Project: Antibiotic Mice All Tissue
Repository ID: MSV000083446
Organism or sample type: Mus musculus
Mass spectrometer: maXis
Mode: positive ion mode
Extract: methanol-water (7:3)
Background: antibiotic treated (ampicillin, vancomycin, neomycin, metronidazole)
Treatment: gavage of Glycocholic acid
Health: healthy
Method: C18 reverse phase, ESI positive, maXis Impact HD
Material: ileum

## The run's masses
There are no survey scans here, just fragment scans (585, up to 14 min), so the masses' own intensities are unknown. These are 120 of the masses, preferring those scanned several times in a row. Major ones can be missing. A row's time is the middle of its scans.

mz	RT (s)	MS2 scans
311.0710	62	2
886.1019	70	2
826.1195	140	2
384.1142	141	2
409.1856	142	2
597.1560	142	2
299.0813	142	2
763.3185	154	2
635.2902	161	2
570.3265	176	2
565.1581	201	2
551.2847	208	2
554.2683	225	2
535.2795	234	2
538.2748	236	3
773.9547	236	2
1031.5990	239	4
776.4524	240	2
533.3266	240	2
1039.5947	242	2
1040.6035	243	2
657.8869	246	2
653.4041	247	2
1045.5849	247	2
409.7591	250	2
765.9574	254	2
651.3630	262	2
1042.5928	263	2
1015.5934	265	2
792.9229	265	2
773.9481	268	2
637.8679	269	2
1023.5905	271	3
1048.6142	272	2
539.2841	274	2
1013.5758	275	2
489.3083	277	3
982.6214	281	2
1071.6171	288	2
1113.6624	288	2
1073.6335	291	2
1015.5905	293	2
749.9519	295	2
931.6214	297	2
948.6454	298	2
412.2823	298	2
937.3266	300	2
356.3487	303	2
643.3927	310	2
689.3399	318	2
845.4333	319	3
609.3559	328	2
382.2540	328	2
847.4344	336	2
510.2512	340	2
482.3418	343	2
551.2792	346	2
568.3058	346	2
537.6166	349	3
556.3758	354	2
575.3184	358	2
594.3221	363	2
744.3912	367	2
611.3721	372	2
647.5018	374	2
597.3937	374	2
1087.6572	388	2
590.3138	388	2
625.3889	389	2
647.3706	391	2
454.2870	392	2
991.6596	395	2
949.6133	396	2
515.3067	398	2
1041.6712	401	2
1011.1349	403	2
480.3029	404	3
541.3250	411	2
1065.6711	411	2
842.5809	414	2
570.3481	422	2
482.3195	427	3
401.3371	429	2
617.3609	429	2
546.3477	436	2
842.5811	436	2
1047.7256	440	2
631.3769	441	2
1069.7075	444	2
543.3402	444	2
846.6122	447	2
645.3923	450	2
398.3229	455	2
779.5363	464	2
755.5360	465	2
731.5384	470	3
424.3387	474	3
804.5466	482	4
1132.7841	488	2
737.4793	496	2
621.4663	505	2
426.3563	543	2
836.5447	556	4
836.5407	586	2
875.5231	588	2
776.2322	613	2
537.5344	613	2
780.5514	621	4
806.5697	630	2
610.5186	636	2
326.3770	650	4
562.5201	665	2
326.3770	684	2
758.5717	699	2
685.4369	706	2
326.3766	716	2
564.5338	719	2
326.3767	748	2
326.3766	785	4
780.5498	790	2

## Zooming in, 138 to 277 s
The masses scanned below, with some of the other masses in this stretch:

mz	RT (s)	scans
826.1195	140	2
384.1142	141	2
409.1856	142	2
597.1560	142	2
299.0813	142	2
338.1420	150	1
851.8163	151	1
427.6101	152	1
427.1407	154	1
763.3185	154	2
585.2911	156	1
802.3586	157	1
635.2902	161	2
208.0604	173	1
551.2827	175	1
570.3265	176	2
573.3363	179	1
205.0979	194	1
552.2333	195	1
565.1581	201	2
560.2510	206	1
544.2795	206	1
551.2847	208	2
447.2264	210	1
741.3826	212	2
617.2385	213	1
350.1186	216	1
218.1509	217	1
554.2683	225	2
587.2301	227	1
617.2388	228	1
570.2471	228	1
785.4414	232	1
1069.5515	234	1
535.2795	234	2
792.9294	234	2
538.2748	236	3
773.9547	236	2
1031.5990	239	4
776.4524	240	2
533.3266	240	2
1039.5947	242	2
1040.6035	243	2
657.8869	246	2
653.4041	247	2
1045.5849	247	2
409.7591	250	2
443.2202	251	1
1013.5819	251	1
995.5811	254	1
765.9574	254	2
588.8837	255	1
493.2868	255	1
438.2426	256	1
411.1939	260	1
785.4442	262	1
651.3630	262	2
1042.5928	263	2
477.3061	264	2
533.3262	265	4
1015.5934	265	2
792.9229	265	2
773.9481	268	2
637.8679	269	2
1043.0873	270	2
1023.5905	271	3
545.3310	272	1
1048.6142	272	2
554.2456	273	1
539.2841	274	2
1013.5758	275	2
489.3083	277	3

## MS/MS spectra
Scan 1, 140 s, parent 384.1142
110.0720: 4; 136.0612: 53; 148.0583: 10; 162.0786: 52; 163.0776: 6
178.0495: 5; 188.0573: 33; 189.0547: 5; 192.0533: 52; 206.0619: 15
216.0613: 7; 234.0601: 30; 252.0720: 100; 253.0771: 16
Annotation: C14H17N5O8, seen as [M+H]+; assigned to S-N6-succinyladenosine, O=C(O)CC(Nc1ncnc2c1ncn2C1OC(CO)C(O)C1O)C(=O)O. (p = 0.93). Class: Purine nucleosides.
Chance of each structure for C14H17N5O8 [M+H]+:
  S-N6-succinyladenosine, O=C(O)CC(Nc1ncnc2c1ncn2C1OC(CO)C(O)C1O)C(=O)O (0.93)
  something else (0.07)
Fragment ions:
  252.0720 = C9H10N5O4+
  216.0613 = C7H10N3O5+
  189.0547 = C11H9O3+
  178.0495 = C9H8NO3+
  110.0720 = C5H8N3+

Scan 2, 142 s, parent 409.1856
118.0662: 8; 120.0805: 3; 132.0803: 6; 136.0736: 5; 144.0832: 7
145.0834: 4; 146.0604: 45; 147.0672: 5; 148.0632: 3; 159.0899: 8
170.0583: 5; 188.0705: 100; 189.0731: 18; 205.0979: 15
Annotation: Ion formula C22H25N4O4+; adduct and structure open. (p = 0.99). Class: Indoles and derivatives.
Fragment ions:
  205.0979 = C11H13N2O2+
  188.0705 = C11H10NO2+
  159.0899 = C10H11N2+
  147.0672 = C7H7N4+
  146.0604 = C9H8NO+
  132.0803 = C9H10N+
  118.0662 = C8H8N+

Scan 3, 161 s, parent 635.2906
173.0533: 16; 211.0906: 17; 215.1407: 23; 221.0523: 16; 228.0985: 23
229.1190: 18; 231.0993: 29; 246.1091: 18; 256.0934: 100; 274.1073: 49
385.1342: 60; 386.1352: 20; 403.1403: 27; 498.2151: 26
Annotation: C25H43N6O13+; most likely C25H42N6O13 as [M+H]+. No structure assigned. (p = 0.91). Class: Polypeptides.
Fragment ions:
  256.0934 = C10H14N3O5+
  246.1091 = C9H16N3O5+
  228.0985 = C9H14N3O4+
  221.0523 = C5H9N4O6+

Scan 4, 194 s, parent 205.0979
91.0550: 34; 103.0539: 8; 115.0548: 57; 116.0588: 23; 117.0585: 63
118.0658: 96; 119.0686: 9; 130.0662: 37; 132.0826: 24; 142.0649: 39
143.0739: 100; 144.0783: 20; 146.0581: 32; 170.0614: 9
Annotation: Tentatively Tryptophan, NC(Cc1c[nH]c2ccccc12)C(=O)O (C11H12N2O2, [M+H]+). (p = 0.51).
Chance of each structure for C11H12N2O2 [M+H]+:
  Tryptophan, NC(Cc1c[nH]c2ccccc12)C(=O)O (0.51)
  something else (0.49)
Fragment ions:
  170.0614 = C11H8NO+ loss of H2O + NH3
  146.0581 = C9H8NO+ loss of C2H5NO
  142.0649 = C10H8N+ loss of CH5NO2
  130.0662 = C9H8N+ loss of C2H5NO2
  118.0658 = C8H8N+ loss of C3H5NO2
  115.0548 = C9H7+ loss of C2H6N2O2
  103.0539 = C8H7+
  91.0550 = C7H7+

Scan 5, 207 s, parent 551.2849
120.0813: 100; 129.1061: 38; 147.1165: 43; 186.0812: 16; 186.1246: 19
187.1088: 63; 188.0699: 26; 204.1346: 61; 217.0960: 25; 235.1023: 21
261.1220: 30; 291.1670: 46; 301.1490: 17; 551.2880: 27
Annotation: C25H39N6O8+; most likely C25H38N6O8 as [M+H]+. No structure assigned. A better scan would help confirm this. (p = 0.70).
Chance of each structure for C25H38N6O8 [M+H]+:
  CC(=O)NC(C)C(=O)NC(Cc1ccccc1)C(=O)NC(CO)C(=O)NCC(=O)NC(CCCCN)C(=O)O (in silico) (0.14)
  something else (0.86)
Fragment ions:
  551.2880 = C25H39N6O8+ (precursor)
  235.1023 = C7H15N4O5+
  217.0960 = C12H13N2O2+
  204.1346 = C8H18N3O3+
  188.0699 = C11H10NO2+
  187.1088 = C8H15N2O3+
  186.1246 = C8H16N3O2+
  147.1165 = C11H15+
  120.0813 = C8H10N+

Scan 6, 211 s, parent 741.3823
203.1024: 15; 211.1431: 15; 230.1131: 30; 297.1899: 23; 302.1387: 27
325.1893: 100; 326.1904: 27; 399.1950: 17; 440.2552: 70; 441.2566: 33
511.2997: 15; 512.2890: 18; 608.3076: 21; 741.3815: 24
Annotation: Best ion formula, uncertain: C32H53N8O12+. A better scan would help confirm this. (p = 0.67)

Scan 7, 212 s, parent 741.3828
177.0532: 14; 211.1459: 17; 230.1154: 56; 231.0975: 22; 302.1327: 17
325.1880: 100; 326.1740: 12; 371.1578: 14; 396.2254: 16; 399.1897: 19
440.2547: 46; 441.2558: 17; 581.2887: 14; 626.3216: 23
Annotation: Best ion formula, uncertain: C32H53N8O12+. (p = 0.70)

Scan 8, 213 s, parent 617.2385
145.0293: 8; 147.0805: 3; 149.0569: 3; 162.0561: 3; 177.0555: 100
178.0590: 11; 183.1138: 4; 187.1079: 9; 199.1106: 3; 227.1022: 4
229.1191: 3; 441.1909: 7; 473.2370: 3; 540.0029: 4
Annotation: C30H37N2O12+; most likely C30H36N2O12 as [M+H]+. No structure assigned. (p = 0.90).
Chance of each structure for C30H36N2O12 [M+H]+:
  COc1cc(C=CC(=O)NCCCCNC(=O)C=Cc2ccc(OC3OC(C(=O)O)C(O)C(O)C3O)c(OC)c2)ccc1O (in silico) (0.20)
  something else (0.80)
Fragment ions:
  227.1022 = C10H15N2O4+
  187.1079 = C8H15N2O3+
  183.1138 = C9H15N2O2+
  177.0555 = C10H9O3+
  145.0293 = C9H5O2+

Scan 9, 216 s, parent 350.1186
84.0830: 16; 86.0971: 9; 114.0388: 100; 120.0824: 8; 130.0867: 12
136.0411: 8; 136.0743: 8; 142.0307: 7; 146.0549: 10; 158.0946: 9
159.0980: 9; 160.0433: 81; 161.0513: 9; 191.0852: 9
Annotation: Tentatively Ampicillin, CC1(C)SC2C(NC(=O)C(N)c3ccccc3)C(=O)N2C1C(=O)O or a related isomer (C16H19N3O4S, [M+H]+). (p = 0.58).
Fragment ions:
  160.0433 = C6H10NO2S+
  158.0946 = C11H12N+
  146.0549 = C4H8N3O3+
  142.0307 = C6H8NOS+
  136.0743 = C8H10NO+
  136.0411 = C4H10NO2S+
  130.0867 = C6H12NO2+
  114.0388 = C5H8NS+
  86.0971 = C5H12N+

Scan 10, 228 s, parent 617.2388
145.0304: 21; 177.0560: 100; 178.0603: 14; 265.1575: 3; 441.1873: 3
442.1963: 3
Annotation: Ion formula C30H37N2O12+; adduct and structure open. (p = 0.99).
Fragment ions:
  177.0560 = C10H9O3+

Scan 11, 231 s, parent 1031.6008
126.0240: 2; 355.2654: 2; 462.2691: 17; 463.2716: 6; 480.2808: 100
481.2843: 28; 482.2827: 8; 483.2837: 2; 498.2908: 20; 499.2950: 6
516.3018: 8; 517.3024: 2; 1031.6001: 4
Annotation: Ion formula C52H91N2O14S2+; adduct and structure open. (p = 0.94) Class: Steroids and steroid derivatives.

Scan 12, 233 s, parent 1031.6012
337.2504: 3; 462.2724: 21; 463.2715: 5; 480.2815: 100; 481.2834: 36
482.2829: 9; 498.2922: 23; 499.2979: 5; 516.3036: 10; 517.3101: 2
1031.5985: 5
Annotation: Ion formula C52H91N2O14S2+; adduct and structure open. (p = 0.94) Class: Steroids and steroid derivatives.

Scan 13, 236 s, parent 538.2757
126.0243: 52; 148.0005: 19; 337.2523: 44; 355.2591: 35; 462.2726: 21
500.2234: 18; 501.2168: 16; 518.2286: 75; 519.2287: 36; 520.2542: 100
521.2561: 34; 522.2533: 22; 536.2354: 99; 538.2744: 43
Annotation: Best ion formula, uncertain: C26H45NNaO7S+. A better scan would help confirm this. Much of the strong signal is not assigned to this ion.

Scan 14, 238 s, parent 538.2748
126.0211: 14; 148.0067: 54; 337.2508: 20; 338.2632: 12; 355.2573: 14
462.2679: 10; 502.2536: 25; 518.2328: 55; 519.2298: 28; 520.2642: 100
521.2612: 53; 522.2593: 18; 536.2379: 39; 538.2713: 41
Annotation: C26H45NNaO7S+; most likely C26H45NO7S as [M+Na]+. No structure assigned. (p = 0.76). Class: Steroids and steroid derivatives. A better scan would help confirm this.
Chance of each structure for C26H45NO7S [M+Na]+:
  taurohyocholic acid, CC(CCC(=O)NCCS(=O)(=O)O)C1CCC2C3C(O)C(O)C4CC(O)CCC4(C)C3CCC12C (0.07)
  CC(CCC(=O)NCCS(=O)(=O)O)C1CCC2C3(O)CCC4CC(O)CCC4(C)C3CC(O)C12C (0.04)
  something else (0.89)
Fragment ions:
  520.2642 = C26H43NNaO6S+ loss of H2O
  355.2573 = C22H36NaO2+
  148.0067 = C4H6NO3S+
  126.0211 = C2H8NO3S+

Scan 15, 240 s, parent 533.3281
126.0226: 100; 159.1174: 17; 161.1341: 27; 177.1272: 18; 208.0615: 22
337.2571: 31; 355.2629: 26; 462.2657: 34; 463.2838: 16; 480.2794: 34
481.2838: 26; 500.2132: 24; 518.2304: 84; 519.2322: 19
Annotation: C26H49N2O7S+; most likely C26H45NO7S as [M+NH4]+. No structure assigned. (p = 0.93). Class: Steroids and steroid derivatives.
Chance of each structure for C26H45NO7S [M+NH4]+:
  taurohyocholic acid, CC(CCC(=O)NCCS(=O)(=O)O)C1CCC2C3C(O)C(O)C4CC(O)CCC4(C)C3CCC12C (0.27)
  CC(CCC(=O)NCCS(=O)(=O)O)C1CCC2C3(O)CCC4CC(O)CCC4(C)C3CC(O)C12C (0.05)
  CC(CCC(=O)NCCS(=O)(=O)O)C1CCC2(O)C3C(O)CC4CC(O)CCC4(C)C3CCC12C (0.04)
  something else (0.64)
Fragment ions:
  480.2794 = C26H42NO5S+ loss of 2 H2O + NH3
  463.2838 = C22H43N2O6S+ loss of C4H6O
  462.2657 = C26H40NO4S+
  177.1272 = C12H17O+
  159.1174 = C12H15+
  126.0226 = C2H8NO3S+

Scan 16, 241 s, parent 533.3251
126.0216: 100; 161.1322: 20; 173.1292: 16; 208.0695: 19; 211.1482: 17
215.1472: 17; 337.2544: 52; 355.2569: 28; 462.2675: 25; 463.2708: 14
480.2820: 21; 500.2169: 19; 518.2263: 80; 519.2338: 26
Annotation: [M+NH4]+ of C26H45NO7S; probably taurohyocholic acid, CC(CCC(=O)NCCS(=O)(=O)O)C1CCC2C3C(O)C(O)C4CC(O)CCC4(C)C3CCC12C or a near isomer. (p = 0.78). Class: Steroids and steroid derivatives.
Chance of each structure for C26H45NO7S [M+NH4]+:
  taurohyocholic acid, CC(CCC(=O)NCCS(=O)(=O)O)C1CCC2C3C(O)C(O)C4CC(O)CCC4(C)C3CCC12C (0.43)
  CC(CCC(=O)NCCS(=O)(=O)O)C1CCC2C3(O)CCC4CC(O)CCC4(C)C3CC(O)C12C (0.14)
  CC(CCC(=O)NCCS(=O)(=O)O)C1CCC2(O)C3C(O)CC4CC(O)CCC4(C)C3CCC12C (0.04)
  something else (0.39)
Fragment ions:
  480.2820 = C26H42NO5S+ loss of 2 H2O + NH3
  463.2708 = C23H43O7S+ loss of C3H6N2
  462.2675 = C26H40NO4S+
  355.2569 = C19H35N2O4+
  215.1472 = C12H23OS+
  211.1482 = C16H19+
  173.1292 = C8H17N2O2+
  161.1322 = C12H17+
  126.0216 = C2H8NO3S+

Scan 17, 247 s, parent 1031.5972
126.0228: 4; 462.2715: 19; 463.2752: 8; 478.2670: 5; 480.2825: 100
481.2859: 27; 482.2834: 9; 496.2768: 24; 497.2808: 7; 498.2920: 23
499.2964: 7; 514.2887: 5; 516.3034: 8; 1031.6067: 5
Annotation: Ion formula C52H91N2O14S2+; adduct and structure open. (p = 0.94)

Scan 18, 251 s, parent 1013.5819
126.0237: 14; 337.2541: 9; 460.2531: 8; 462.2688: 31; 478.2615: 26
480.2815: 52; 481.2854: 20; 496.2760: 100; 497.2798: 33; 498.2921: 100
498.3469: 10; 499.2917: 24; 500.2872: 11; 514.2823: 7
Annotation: Best ion formula, uncertain: C52H89N2O13S2+. This ion alone may not settle the call. (p = 0.66)

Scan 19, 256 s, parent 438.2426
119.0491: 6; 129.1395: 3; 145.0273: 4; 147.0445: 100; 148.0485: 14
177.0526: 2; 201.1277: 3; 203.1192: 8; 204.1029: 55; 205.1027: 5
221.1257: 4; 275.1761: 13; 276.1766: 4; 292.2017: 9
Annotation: [M+H]+ of C25H31N3O4, probably Dicoumaroyl Spermidine, O=C(C=Cc1ccc(O)cc1)NCCCCNCCCNC(=O)C=Cc1ccc(O)cc1. (p = 0.76).
Chance of each structure for C25H31N3O4 [M+H]+:
  Dicoumaroyl Spermidine, O=C(C=Cc1ccc(O)cc1)NCCCCNCCCNC(=O)C=Cc1ccc(O)cc1 (0.76)
  O=C1CC(c2ccc(O)cc2)NCCCN(C(=O)C=Cc2ccc(O)cc2)CCCCN1 (0.07)
  something else (0.17)
Fragment ions:
  292.2017 = C16H26N3O2+
  205.1027 = C16H13+
  204.1029 = C12H14NO2+
  203.1192 = C12H15N2O+
  147.0445 = C9H7O2+ coumaroyl acylium
  145.0273 = C9H5O2+
  119.0491 = C8H7O+

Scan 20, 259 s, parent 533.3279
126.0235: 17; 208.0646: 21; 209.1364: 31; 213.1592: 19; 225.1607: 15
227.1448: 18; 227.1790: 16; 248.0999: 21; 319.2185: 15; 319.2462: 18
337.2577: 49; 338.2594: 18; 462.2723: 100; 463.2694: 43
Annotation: [M+NH4]+ of C26H45NO7S; probably Taurocholic acid, CC(CCC(=O)NCCS(=O)(=O)O)C1CCC2C3C(O)CC4CC(O)CCC4(C)C3CC(O)C12C or a near isomer. (p = 0.76). Class: Steroids and steroid derivatives.
Fragment ions:
  463.2694 = C23H43O7S+ loss of C3H6N2
  462.2723 = C26H40NO4S+
  227.1790 = C17H23+
  225.1607 = C12H21N2O2+
  213.1592 = C11H21N2O2+
  208.0646 = C7H14NO4S+
  126.0235 = C2H8NO3S+

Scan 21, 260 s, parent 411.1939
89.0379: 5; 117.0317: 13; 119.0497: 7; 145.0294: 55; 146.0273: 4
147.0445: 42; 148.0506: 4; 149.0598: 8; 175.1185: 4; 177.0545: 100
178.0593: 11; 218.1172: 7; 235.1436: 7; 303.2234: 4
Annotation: Tentatively COc1cc(C=CC(=O)NCCCCNC(=O)C=Cc2ccc(O)cc2)ccc1O (C23H26N2O5, [M+H]+). (p = 0.67). Class: Cinnamic acids and derivatives. A better scan would help confirm this.
Chance of each structure for C23H26N2O5 [M+H]+:
  COc1cc(C=CC(=O)NCCCCNC(=O)C=Cc2ccc(O)cc2)ccc1O (0.67)
  something else (0.33)
Fragment ions:
  235.1436 = C13H19N2O2+
  218.1172 = C13H16NO2+
  177.0545 = C10H9O3+
  149.0598 = C9H9O2+
  147.0445 = C9H7O2+
  145.0294 = C9H5O2+
  119.0497 = C8H7O+
  117.0317 = C8H5O+
  89.0379 = C7H5+

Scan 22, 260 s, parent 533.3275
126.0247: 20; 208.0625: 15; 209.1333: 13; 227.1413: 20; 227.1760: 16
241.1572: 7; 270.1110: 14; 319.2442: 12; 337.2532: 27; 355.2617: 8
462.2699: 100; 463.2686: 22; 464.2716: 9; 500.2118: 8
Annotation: C26H49N2O7S+; most likely C26H45NO7S as [M+NH4]+. No structure assigned. (p = 0.76). Class: Steroids and steroid derivatives.
Chance of each structure for C26H45NO7S [M+NH4]+:
  CC(CCC(=O)NCCS(=O)(=O)O)C1CCC2C3(O)CCC4CC(O)CCC4(C)C3CC(O)C12C (0.04)
  CC(CCC(=O)NCCS(=O)(=O)O)C1CCC2C3CC(O)C4CC(O)CCC4(C)C3CC(O)C12C (0.03)
  CC1CC(O)CC2CC(O)C3C(CC(O)C4(C)C(C(C)CCC(=O)NCCS(=O)(=O)O)CCC34)C12 (0.03)
  something else (0.90)
Fragment ions:
  463.2686 = C23H43O7S+ loss of C3H6N2
  462.2699 = C26H40NO4S+
  270.1110 = C16H16NO3+
  227.1760 = C12H23N2O2+

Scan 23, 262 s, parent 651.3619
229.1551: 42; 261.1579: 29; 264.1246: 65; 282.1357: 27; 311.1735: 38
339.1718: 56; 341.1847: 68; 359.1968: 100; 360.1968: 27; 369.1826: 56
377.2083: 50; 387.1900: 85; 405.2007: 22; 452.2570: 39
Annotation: C32H51N4O10+; most likely C32H50N4O10 as [M+H]+. No structure assigned. (p = 0.88). Class: Carboxylic acids and derivatives. A better scan would help confirm this.
Chance of each structure for C32H50N4O10 [M+H]+:
  CC(C)CC(NC(=O)C(Cc1ccccc1)NCC(=O)C(O)C(O)C(O)CO)C(=O)NC(CC(C)C)C(=O)N1CCCC1C(=O)O (in silico) (0.14)
  something else (0.86)
Fragment ions:
  452.2570 = C19H38N3O9+
  377.2083 = C20H29N2O5+
  360.1968 = C12H30N3O9+
  359.1968 = C20H27N2O4+
  264.1246 = C14H18NO4+
  229.1551 = C11H21N2O3+

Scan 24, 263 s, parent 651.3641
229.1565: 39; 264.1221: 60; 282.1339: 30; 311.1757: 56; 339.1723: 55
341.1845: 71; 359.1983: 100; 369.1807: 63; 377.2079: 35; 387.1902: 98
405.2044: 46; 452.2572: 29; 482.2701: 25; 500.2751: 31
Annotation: C32H51N4O10+; most likely C32H50N4O10 as [M+H]+. No structure assigned. (p = 0.93). Class: Carboxylic acids and derivatives.
Chance of each structure for C32H50N4O10 [M+H]+:
  CC(C)CC(NC(=O)C(Cc1ccccc1)NCC(=O)C(O)C(O)C(O)CO)C(=O)NC(CC(C)C)C(=O)N1CCCC1C(=O)O (in silico) (0.18)
  something else (0.82)
Fragment ions:
  500.2751 = C27H38N3O6+
  452.2572 = C19H38N3O9+
  405.2044 = C21H29N2O6+
  377.2079 = C20H29N2O5+
  282.1339 = C14H20NO5+
  264.1221 = C14H18NO4+

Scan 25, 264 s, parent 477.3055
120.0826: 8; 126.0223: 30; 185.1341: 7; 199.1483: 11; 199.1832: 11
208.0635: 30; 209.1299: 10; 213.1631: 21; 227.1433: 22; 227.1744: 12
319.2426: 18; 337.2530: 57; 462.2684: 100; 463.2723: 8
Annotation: Best ion formula, uncertain: C23H42N4NaO5+. This ion alone may not settle the call. (p = 0.65).
Fragment ions:
  227.1433 = C16H19O+
  199.1483 = C15H19+
  185.1341 = C14H17+

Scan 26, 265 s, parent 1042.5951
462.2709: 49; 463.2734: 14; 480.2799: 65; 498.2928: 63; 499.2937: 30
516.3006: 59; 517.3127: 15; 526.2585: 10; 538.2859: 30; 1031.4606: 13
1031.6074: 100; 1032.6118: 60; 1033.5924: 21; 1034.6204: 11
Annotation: Best ion formula, uncertain: C53H88NO19+. (p = 0.66).
Fragment ions:
  498.2928 = C22H44NO11+
  480.2799 = C22H42NO10+
  462.2709 = C22H40NO9+

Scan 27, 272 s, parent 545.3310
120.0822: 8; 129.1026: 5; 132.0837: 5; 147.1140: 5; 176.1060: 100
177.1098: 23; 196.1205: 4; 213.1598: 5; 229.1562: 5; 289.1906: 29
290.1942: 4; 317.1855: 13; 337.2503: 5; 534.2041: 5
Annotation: C29H45N4O6+; most likely C29H44N4O6 as [M+H]+. No structure assigned. (p = 0.72).
Fragment ions:
  317.1855 = C18H25N2O3+
  289.1906 = C17H25N2O2+
  213.1598 = C11H21N2O2+
  176.1060 = C11H14NO+
  147.1140 = C6H15N2O2+
  129.1026 = C6H13N2O+
  120.0822 = C8H10N+

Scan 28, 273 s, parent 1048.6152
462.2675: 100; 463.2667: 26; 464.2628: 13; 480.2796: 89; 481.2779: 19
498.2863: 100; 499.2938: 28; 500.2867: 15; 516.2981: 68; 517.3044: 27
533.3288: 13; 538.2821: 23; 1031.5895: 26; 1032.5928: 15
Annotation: Ion formula C52H94N3O14S2+; adduct and structure open. This ion alone may not settle the call. (p = 0.94).
Fragment ions:
  1032.5928 = C51H90N3O14S2+ loss of CH4
  1031.5895 = C52H91N2O14S2+ loss of NH3

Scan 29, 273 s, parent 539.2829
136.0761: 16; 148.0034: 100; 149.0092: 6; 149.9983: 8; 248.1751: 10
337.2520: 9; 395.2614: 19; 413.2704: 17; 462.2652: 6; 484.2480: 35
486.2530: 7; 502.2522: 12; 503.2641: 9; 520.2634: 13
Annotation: Tentatively Taurocholic acid, CC(CCC(=O)NCCS(=O)(=O)O)C1CCC2C3C(O)CC4CC(O)CCC4(C)C3CC(O)C12C or a related isomer (C26H45NO7S, [M+Na]+). What was isolated is the M+1 isotope of that ion. (p = 0.70)

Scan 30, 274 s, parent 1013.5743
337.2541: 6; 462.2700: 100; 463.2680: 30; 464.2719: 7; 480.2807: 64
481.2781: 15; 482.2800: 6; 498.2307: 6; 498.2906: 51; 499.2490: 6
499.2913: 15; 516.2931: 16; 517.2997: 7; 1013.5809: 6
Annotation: Best ion formula, uncertain: C52H89N2O13S2+. This ion alone may not settle the call. (p = 0.74)

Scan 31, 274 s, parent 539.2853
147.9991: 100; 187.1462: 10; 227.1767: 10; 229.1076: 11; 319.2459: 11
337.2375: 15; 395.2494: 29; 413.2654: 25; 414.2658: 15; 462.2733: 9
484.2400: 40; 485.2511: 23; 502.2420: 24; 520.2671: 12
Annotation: Tentatively Taurocholic acid, CC(CCC(=O)NCCS(=O)(=O)O)C1CCC2C3C(O)CC4CC(O)CCC4(C)C3CC(O)C12C or a related isomer (C26H45NO7S, [M+Na]+). What was isolated is the M+1 isotope of that ion. (p = 0.59)

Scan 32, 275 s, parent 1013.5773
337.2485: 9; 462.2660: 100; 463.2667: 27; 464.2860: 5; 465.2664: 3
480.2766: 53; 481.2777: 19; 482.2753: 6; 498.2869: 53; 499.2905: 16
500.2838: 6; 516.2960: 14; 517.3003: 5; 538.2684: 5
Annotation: Best ion formula, uncertain: C52H89N2O13S2+. This ion alone may not settle the call. (p = 0.71)

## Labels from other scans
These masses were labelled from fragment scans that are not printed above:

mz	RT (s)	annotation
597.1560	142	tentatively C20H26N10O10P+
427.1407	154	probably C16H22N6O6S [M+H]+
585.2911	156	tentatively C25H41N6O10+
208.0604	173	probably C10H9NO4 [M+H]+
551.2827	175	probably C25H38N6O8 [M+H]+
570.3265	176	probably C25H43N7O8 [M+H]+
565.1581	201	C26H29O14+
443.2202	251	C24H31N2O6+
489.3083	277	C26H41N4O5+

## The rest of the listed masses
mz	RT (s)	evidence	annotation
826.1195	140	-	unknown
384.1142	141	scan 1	S-N6-succinyladenosine, C14H17N5O8 [M+H]+
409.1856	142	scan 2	C22H25N4O4+
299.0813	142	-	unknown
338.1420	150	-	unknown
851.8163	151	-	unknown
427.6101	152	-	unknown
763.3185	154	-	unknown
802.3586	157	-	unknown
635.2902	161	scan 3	probably C25H42N6O13 [M+H]+
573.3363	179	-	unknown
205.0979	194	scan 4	tentatively Tryptophan, C11H12N2O2 [M+H]+
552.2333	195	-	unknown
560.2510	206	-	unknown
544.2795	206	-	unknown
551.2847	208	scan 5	probably C25H38N6O8 [M+H]+
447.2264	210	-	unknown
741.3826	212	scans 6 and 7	tentatively C32H53N8O12+
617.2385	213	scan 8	probably C30H36N2O12 [M+H]+
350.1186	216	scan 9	tentatively Ampicillin or an isomer, C16H19N3O4S [M+H]+
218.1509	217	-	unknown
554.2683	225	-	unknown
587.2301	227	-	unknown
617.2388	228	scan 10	C30H37N2O12+
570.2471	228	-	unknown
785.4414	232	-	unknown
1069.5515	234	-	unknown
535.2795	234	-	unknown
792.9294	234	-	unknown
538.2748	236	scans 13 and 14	probably C26H45NO7S [M+Na]+
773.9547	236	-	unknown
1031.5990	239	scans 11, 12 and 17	C52H91N2O14S2+
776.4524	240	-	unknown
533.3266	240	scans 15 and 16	likely taurohyocholic acid or an isomer, C26H45NO7S [M+NH4]+
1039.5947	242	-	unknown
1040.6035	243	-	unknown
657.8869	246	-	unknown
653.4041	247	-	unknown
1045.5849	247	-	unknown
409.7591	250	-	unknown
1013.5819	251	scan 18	tentatively C52H89N2O13S2+
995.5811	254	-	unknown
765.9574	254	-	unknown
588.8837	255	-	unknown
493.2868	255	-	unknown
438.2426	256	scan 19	likely Dicoumaroyl Spermidine, C25H31N3O4 [M+H]+
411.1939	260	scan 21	tentatively COc1cc(C=CC(=O)NCCCCNC(=O)C=Cc2ccc(O)cc2)ccc1O, C23H26N2O5 [M+H]+
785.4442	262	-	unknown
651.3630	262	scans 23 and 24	probably C32H50N4O10 [M+H]+
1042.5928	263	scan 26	tentatively C53H88NO19+
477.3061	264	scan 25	tentatively C23H42N4NaO5+
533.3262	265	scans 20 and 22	likely Taurocholic acid or an isomer, C26H45NO7S [M+NH4]+
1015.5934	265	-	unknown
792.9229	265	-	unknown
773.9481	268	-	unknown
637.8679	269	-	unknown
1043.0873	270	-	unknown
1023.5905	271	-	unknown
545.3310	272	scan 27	probably C29H44N4O6 [M+H]+
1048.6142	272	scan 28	probably C52H94N3O14S2+
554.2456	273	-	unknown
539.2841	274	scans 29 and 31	perhaps an isotope peak of C26H45NNaO7S+
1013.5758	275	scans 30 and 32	tentatively C52H89N2O13S2+